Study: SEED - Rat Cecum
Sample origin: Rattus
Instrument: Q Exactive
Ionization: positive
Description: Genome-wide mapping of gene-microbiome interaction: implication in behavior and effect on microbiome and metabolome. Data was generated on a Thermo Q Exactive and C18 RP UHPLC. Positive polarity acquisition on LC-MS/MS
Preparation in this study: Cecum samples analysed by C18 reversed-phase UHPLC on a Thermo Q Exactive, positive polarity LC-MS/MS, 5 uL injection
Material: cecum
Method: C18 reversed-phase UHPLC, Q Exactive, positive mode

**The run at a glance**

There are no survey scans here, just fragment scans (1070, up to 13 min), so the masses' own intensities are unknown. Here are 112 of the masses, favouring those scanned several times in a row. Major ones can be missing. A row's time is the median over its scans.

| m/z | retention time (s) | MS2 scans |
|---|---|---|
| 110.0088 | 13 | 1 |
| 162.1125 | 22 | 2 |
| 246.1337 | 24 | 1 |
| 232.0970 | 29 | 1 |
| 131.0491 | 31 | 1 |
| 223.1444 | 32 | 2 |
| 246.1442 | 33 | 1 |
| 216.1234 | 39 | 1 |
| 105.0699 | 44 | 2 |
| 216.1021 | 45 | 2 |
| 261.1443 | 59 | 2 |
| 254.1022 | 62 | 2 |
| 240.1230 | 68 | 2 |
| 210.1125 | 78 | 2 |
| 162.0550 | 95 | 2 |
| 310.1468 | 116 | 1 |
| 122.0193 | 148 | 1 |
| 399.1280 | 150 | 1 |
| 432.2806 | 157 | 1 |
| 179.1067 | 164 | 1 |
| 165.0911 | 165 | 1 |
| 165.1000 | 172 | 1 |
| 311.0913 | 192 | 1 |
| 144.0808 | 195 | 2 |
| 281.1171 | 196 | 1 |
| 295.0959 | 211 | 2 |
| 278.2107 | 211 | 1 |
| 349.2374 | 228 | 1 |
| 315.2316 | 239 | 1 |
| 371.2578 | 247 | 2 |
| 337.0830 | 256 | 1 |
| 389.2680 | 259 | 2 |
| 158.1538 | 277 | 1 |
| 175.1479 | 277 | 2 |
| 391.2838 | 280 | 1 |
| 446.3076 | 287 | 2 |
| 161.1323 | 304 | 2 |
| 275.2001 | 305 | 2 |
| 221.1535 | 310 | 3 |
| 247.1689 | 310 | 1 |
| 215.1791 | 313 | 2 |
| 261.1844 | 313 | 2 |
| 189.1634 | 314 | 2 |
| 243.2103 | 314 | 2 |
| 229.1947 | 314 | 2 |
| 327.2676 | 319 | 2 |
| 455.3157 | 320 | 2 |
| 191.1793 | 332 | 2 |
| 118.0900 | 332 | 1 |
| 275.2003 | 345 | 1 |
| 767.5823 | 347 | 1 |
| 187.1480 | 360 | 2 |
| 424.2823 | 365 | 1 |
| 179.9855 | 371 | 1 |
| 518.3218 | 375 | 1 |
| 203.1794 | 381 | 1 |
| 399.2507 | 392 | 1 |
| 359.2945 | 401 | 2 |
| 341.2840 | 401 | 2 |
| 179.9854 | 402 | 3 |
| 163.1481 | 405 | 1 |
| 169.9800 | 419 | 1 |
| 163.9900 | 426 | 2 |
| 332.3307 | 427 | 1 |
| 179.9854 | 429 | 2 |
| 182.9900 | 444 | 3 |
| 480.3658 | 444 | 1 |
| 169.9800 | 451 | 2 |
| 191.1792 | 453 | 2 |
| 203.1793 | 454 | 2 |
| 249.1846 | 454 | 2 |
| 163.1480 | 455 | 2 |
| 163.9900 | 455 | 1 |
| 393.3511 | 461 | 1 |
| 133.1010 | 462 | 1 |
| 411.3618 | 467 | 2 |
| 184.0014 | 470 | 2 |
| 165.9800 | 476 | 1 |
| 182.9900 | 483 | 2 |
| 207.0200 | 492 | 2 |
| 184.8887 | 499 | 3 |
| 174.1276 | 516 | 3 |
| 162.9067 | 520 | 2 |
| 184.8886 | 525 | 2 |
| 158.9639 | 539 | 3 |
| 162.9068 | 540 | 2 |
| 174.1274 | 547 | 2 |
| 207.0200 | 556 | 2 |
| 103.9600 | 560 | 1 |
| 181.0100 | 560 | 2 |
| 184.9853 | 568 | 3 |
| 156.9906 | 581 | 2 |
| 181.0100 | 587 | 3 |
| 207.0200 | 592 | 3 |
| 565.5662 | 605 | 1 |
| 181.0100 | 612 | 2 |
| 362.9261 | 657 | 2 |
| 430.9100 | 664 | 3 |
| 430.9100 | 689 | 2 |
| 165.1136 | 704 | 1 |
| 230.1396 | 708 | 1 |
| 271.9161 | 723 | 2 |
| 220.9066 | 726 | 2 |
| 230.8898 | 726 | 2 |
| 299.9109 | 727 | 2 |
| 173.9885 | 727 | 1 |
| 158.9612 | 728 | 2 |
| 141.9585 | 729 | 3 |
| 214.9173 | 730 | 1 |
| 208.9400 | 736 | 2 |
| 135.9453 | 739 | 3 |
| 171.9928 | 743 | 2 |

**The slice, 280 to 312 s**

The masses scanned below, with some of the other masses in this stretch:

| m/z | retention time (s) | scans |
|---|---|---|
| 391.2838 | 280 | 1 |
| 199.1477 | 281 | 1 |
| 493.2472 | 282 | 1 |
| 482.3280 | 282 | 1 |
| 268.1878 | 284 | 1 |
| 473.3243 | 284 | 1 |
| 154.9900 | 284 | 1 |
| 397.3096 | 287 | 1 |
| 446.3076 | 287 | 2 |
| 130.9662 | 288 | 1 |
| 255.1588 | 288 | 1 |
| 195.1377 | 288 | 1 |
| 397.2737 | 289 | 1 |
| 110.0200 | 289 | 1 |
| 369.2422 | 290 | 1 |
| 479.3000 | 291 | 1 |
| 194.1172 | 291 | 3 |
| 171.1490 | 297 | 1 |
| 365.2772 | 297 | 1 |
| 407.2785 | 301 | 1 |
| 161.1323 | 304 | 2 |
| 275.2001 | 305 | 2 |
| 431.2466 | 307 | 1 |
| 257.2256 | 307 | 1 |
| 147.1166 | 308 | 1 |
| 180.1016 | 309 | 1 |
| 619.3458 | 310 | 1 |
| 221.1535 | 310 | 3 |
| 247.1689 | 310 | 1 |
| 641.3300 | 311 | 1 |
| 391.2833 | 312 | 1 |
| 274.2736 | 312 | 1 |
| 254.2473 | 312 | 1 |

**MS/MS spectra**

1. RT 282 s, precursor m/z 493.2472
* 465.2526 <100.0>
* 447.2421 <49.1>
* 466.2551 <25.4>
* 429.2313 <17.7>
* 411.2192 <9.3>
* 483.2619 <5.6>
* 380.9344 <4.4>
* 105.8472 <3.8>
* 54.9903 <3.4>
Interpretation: Mass differences fit CO to 465.2526, CH2O2 to 447.2421, CH2O2 + H2O to 429.2313. Ranked ion formulas (unconfirmed): C32H33N2O3+, score 0.49; C23H41O9S+, score 0.10. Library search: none.

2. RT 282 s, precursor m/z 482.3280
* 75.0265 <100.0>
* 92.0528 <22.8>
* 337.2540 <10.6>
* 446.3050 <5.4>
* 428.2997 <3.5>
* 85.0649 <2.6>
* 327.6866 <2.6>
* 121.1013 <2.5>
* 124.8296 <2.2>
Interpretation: Tentatively CSCCNC(=O)CCC(C)C1CCC2C3C(O)C(O)C4CC(O)CCC4(C)C3CCC12C or a related isomer (C27H47NO4S, [M+H]+). Likely class: Steroids and steroid derivatives.
Ranked candidates for C27H47NO4S [M+H]+: CSCCNC(=O)CCC(C)C1CCC2C3C(O)C(O)C4CC(O)CCC4(C)C3CCC12C 0.41 | CSCCNC(=O)CCC(C)C1CCC2C3C(O)CC4CC(O)CCC4(C)C3CC(O)C12C 0.23 | not listed 0.36
Peak assignments: 75.0265 C3H7S+ | 92.0528 C3H10NS+ | 337.2540 C24H33O+

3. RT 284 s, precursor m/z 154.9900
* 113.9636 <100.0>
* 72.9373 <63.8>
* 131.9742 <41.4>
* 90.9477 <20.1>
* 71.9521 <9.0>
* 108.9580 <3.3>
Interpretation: Reads as inorganic or metal-containing ion.

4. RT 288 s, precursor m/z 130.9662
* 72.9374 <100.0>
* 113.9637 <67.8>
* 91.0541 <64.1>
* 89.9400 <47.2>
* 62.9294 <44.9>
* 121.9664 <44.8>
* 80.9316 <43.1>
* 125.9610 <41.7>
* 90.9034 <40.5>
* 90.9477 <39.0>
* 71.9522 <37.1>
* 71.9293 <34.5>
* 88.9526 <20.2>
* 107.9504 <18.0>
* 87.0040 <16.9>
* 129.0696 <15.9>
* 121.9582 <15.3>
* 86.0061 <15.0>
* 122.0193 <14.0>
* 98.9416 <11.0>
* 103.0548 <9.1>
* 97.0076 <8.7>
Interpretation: Reads as inorganic or metal-containing ion.

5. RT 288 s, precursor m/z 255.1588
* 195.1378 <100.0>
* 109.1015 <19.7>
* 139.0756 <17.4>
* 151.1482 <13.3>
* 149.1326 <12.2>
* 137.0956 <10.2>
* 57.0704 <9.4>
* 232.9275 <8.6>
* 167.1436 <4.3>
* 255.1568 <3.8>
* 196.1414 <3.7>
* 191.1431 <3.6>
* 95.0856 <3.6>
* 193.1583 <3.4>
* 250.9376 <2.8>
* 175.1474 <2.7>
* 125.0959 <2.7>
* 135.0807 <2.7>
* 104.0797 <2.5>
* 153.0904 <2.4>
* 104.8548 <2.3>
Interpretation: Ion C14H23O4+, likely [M+H]+ of C14H22O4; structure open.
Peak assignments: 57.0704 C4H9+ loss of C10H14O4 | 109.1015 C8H13+ loss of C6H10O4 | 137.0956 C9H13O+ loss of C5H10O3 | 139.0756 C8H11O2+ loss of C6H12O2 | 149.1326 C11H17+ loss of C3H6O4 | 151.1482 C11H19+ loss of C3H4O4 | 167.1436 C11H19O+ loss of C3H4O3 | 195.1378 C12H19O2+ loss of C2H4O2 | 255.1568 precursor

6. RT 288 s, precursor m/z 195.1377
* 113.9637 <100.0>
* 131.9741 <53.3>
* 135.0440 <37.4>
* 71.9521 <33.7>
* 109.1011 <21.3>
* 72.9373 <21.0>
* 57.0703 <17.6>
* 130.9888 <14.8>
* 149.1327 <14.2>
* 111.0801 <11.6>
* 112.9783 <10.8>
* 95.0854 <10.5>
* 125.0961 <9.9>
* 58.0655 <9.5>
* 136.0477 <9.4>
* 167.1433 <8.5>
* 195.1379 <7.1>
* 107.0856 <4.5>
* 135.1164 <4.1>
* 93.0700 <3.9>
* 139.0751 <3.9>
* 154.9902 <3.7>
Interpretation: Ion C12H19O2+, likely [M+H]+ of C12H18O2; structure open. Some main peaks are unassigned, so the spectrum may be mixed.

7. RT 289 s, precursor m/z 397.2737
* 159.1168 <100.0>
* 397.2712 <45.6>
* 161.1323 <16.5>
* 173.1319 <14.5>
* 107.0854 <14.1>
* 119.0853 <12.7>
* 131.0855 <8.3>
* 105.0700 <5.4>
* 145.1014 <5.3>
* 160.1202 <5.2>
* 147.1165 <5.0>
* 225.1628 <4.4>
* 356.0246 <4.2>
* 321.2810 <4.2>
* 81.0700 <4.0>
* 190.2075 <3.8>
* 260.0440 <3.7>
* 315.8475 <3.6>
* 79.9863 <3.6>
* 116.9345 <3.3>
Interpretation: Best ion formula, uncertain: C26H37O3+.
Peak assignments: 105.0700 C8H9+ | 107.0854 C8H11+ | 119.0853 C9H11+ | 131.0855 C10H11+ | 145.1014 C11H13+ | 147.1165 C11H15+ | 159.1168 C12H15+ | 161.1323 C12H17+ | 173.1319 C13H17+ | 225.1628 C17H21+ loss of C9H16O3 | 397.2712 precursor

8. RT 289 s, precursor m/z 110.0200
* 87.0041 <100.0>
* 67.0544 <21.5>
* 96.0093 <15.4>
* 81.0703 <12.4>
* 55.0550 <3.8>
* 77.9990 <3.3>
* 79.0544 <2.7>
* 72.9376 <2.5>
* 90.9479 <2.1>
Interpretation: Reads as inorganic or metal-containing ion. A better scan would help confirm this.

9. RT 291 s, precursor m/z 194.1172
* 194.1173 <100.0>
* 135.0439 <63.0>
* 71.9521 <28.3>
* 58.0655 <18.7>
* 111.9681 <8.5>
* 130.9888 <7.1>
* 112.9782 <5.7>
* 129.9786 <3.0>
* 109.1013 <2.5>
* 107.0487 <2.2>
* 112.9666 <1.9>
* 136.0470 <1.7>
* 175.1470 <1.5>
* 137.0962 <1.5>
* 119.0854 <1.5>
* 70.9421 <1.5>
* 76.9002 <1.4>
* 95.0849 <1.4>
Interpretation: Ion C11H16NO2+, likely [M]+ of C11H16NO2; structure open.
Ranked candidates for C11H16NO2 [M]+: (4-carboxyphenyl)methyl-trimethylazanium, C[N+](C)(C)Cc1ccc(C(=O)O)cc1 0.48 | (3-carboxyphenyl)methyl-trimethylazanium, C[N+](C)(C)Cc1cccc(C(=O)O)c1 0.03 | not listed 0.49
Peak assignments: 58.0655 C3H8N+ loss of C8H8O2 | 109.1013 C8H13+ loss of C3H3NO2 | 135.0439 C8H7O2+ loss of C3H9N | 194.1173 precursor

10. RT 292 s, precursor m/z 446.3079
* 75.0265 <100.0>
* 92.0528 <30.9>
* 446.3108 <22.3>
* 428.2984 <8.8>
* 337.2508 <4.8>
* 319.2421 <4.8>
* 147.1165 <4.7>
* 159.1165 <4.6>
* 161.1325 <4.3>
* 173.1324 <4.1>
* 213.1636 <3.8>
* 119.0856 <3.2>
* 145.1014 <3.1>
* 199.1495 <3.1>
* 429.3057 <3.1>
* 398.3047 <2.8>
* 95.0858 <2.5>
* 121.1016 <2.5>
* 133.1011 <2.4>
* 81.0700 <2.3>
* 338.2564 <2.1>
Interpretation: Elutes with scan 2, and together they fit one molecule, C27H47NO4S, as [M+H]+ there and [M+H-2H2O]+ here. So this ion is probably C27H44NO2S+.
Ranked candidates: CSCCNC(=O)CCC(C)C1CCC2C3C(O)C(O)C4CC(O)CCC4(C)C3CCC12C as [M+H-2H2O]+ 0.17 | CSCCNC(=O)CCC(C)C1CCC2C3C(O)CC4CC(=O)CCC4(C)C3CCC12C as [M+H-H2O]+ (in silico) 0.06 | not listed 0.77
Peak assignments: 75.0265 C3H7S+ | 92.0528 C3H10NS+ | 147.1165 C11H15+ | 159.1165 C12H15+ | 161.1325 C12H17+ | 173.1324 C13H17+ | 319.2421 C24H31+ | 428.2984 C27H42NOS+ loss of H2O | 446.3108 precursor

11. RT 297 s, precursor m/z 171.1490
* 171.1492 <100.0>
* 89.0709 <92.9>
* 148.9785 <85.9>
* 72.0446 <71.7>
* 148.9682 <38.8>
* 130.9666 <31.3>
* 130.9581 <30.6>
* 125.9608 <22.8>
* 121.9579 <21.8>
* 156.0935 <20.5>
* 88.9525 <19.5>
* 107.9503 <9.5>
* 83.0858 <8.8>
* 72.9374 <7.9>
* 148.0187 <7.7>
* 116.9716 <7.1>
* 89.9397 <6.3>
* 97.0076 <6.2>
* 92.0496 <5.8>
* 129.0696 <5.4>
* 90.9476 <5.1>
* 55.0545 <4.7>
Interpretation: Ion C9H19N2O+, likely [M+H]+ of C9H18N2O; structure open.

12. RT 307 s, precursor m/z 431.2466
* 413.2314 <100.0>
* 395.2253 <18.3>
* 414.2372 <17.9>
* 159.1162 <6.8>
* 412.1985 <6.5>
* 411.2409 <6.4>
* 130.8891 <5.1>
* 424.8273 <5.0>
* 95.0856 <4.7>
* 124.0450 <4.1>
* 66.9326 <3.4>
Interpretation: Mass differences fit 2 H2O to 395.2253. Fragments with one fitting formula: 159.1162 C12H15+. No confident formula. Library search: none.

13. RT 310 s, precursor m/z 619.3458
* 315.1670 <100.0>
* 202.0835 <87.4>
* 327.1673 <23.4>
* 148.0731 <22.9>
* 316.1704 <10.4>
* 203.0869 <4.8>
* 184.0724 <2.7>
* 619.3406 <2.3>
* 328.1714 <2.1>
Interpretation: Likely Stercobilinogen, CCC1C(=O)NC(Cc2[nH]c(Cc3[nH]c(CC4NC(=O)C(C)C4CC)c(C)c3CCC(=O)O)c(CCC(=O)O)c2C)C1C (C33H48N4O6, [M+Na]+).
Ranked candidates for C33H48N4O6 [M+Na]+: Stercobilinogen, CCC1C(=O)NC(Cc2[nH]c(Cc3[nH]c(CC4NC(=O)C(C)C4CC)c(C)c3CCC(=O)O)c(CCC(=O)O)c2C)C1C 0.77 | not listed 0.23
Peak assignments: 148.0731 C7H11NNaO+ | 202.0835 C10H13NNaO2+ | 619.3406 precursor

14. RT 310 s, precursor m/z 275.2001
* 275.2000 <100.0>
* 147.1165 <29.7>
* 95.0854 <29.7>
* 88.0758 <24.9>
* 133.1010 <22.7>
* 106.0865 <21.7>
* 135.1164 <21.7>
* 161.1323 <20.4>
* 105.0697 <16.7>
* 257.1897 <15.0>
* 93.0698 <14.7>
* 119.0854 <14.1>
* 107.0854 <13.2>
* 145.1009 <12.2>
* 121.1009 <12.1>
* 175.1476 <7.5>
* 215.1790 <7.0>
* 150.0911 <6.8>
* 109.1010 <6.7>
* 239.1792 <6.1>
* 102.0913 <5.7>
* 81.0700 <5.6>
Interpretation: Mass differences fit H2O to 257.1897, 2 H2O to 239.1792, C2H4O2 to 215.1790. Fragments with one fitting formula: 161.1323 C12H17+, 147.1165 C11H15+, 145.1009 C11H13+, 135.1164 C10H15+, 133.1010 C10H13+, 121.1009 C9H13+, 119.0854 C9H11+, 109.1010 C8H13+, 107.0854 C8H11+, 105.0697 C8H9+, 95.0854 C7H11+, 93.0698 C7H9+, 81.0700 C6H9+. No confident formula. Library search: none.

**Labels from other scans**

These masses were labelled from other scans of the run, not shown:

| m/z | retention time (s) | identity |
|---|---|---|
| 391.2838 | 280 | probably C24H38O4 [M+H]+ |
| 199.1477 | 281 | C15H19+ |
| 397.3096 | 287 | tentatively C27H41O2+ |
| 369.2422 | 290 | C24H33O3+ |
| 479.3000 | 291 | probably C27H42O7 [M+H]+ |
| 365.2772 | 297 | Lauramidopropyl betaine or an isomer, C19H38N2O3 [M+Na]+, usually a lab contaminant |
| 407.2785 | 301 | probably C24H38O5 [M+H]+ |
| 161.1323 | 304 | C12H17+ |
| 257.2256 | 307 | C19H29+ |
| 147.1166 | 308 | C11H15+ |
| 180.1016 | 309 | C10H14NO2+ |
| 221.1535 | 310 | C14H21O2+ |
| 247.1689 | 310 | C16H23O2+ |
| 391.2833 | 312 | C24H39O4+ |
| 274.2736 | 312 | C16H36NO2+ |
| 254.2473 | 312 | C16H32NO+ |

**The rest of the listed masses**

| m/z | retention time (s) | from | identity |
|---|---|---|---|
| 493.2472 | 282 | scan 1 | unassigned |
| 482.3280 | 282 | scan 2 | tentatively CSCCNC(=O)CCC(C)C1CCC2C3C(O)C(O)C4CC(O)CCC4(C)C3CCC12C or an isomer, C27H47NO4S [M+H]+ |
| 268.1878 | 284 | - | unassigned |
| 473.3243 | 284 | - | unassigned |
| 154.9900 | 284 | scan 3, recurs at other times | probably an inorganic or metal-containing ion (perhaps background, or a peak's tail) |
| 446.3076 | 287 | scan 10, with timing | probably [M+H-2H2O]+ of the molecule that gives 482.3280 (C27H47NO4S) |
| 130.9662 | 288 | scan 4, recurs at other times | probably an inorganic or metal-containing ion (perhaps background, or a peak's tail) |
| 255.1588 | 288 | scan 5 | probably C14H22O4 [M+H]+ |
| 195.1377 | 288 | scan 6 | probably C12H18O2 [M+H]+ (the spectrum may be mixed) |
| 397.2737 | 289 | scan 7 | tentatively C26H37O3+ |
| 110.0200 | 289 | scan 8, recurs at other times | probably an inorganic or metal-containing ion (perhaps background, or a peak's tail) |
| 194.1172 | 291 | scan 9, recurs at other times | probably C11H16NO2 [M]+ (perhaps background, or a peak's tail) |
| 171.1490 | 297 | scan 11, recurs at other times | probably C9H18N2O [M+H]+ (perhaps background, or a peak's tail) |
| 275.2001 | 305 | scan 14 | unassigned |
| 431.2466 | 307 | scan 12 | unassigned |
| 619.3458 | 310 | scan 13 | likely Stercobilinogen, C33H48N4O6 [M+Na]+ |
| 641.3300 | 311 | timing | probably [M+2Na-H]+ of the molecule that gives 619.3458 (likely Stercobilinogen) |

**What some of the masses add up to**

- At 282 s, 2 masses probably come from one molecule, tentatively CSCCNC(=O)CCC(C)C1CCC2C3C(O)C(O)C4CC(O)CCC4(C)C3CCC12C or an isomer (C27H47NO4S): 482.3280 [M+H]+ and 446.3076 [M+H-2H2O]+.
- At 310 s, 2 masses probably come from one molecule, likely Stercobilinogen (C33H48N4O6): 619.3458 [M+Na]+ and 641.3300 [M+2Na-H]+.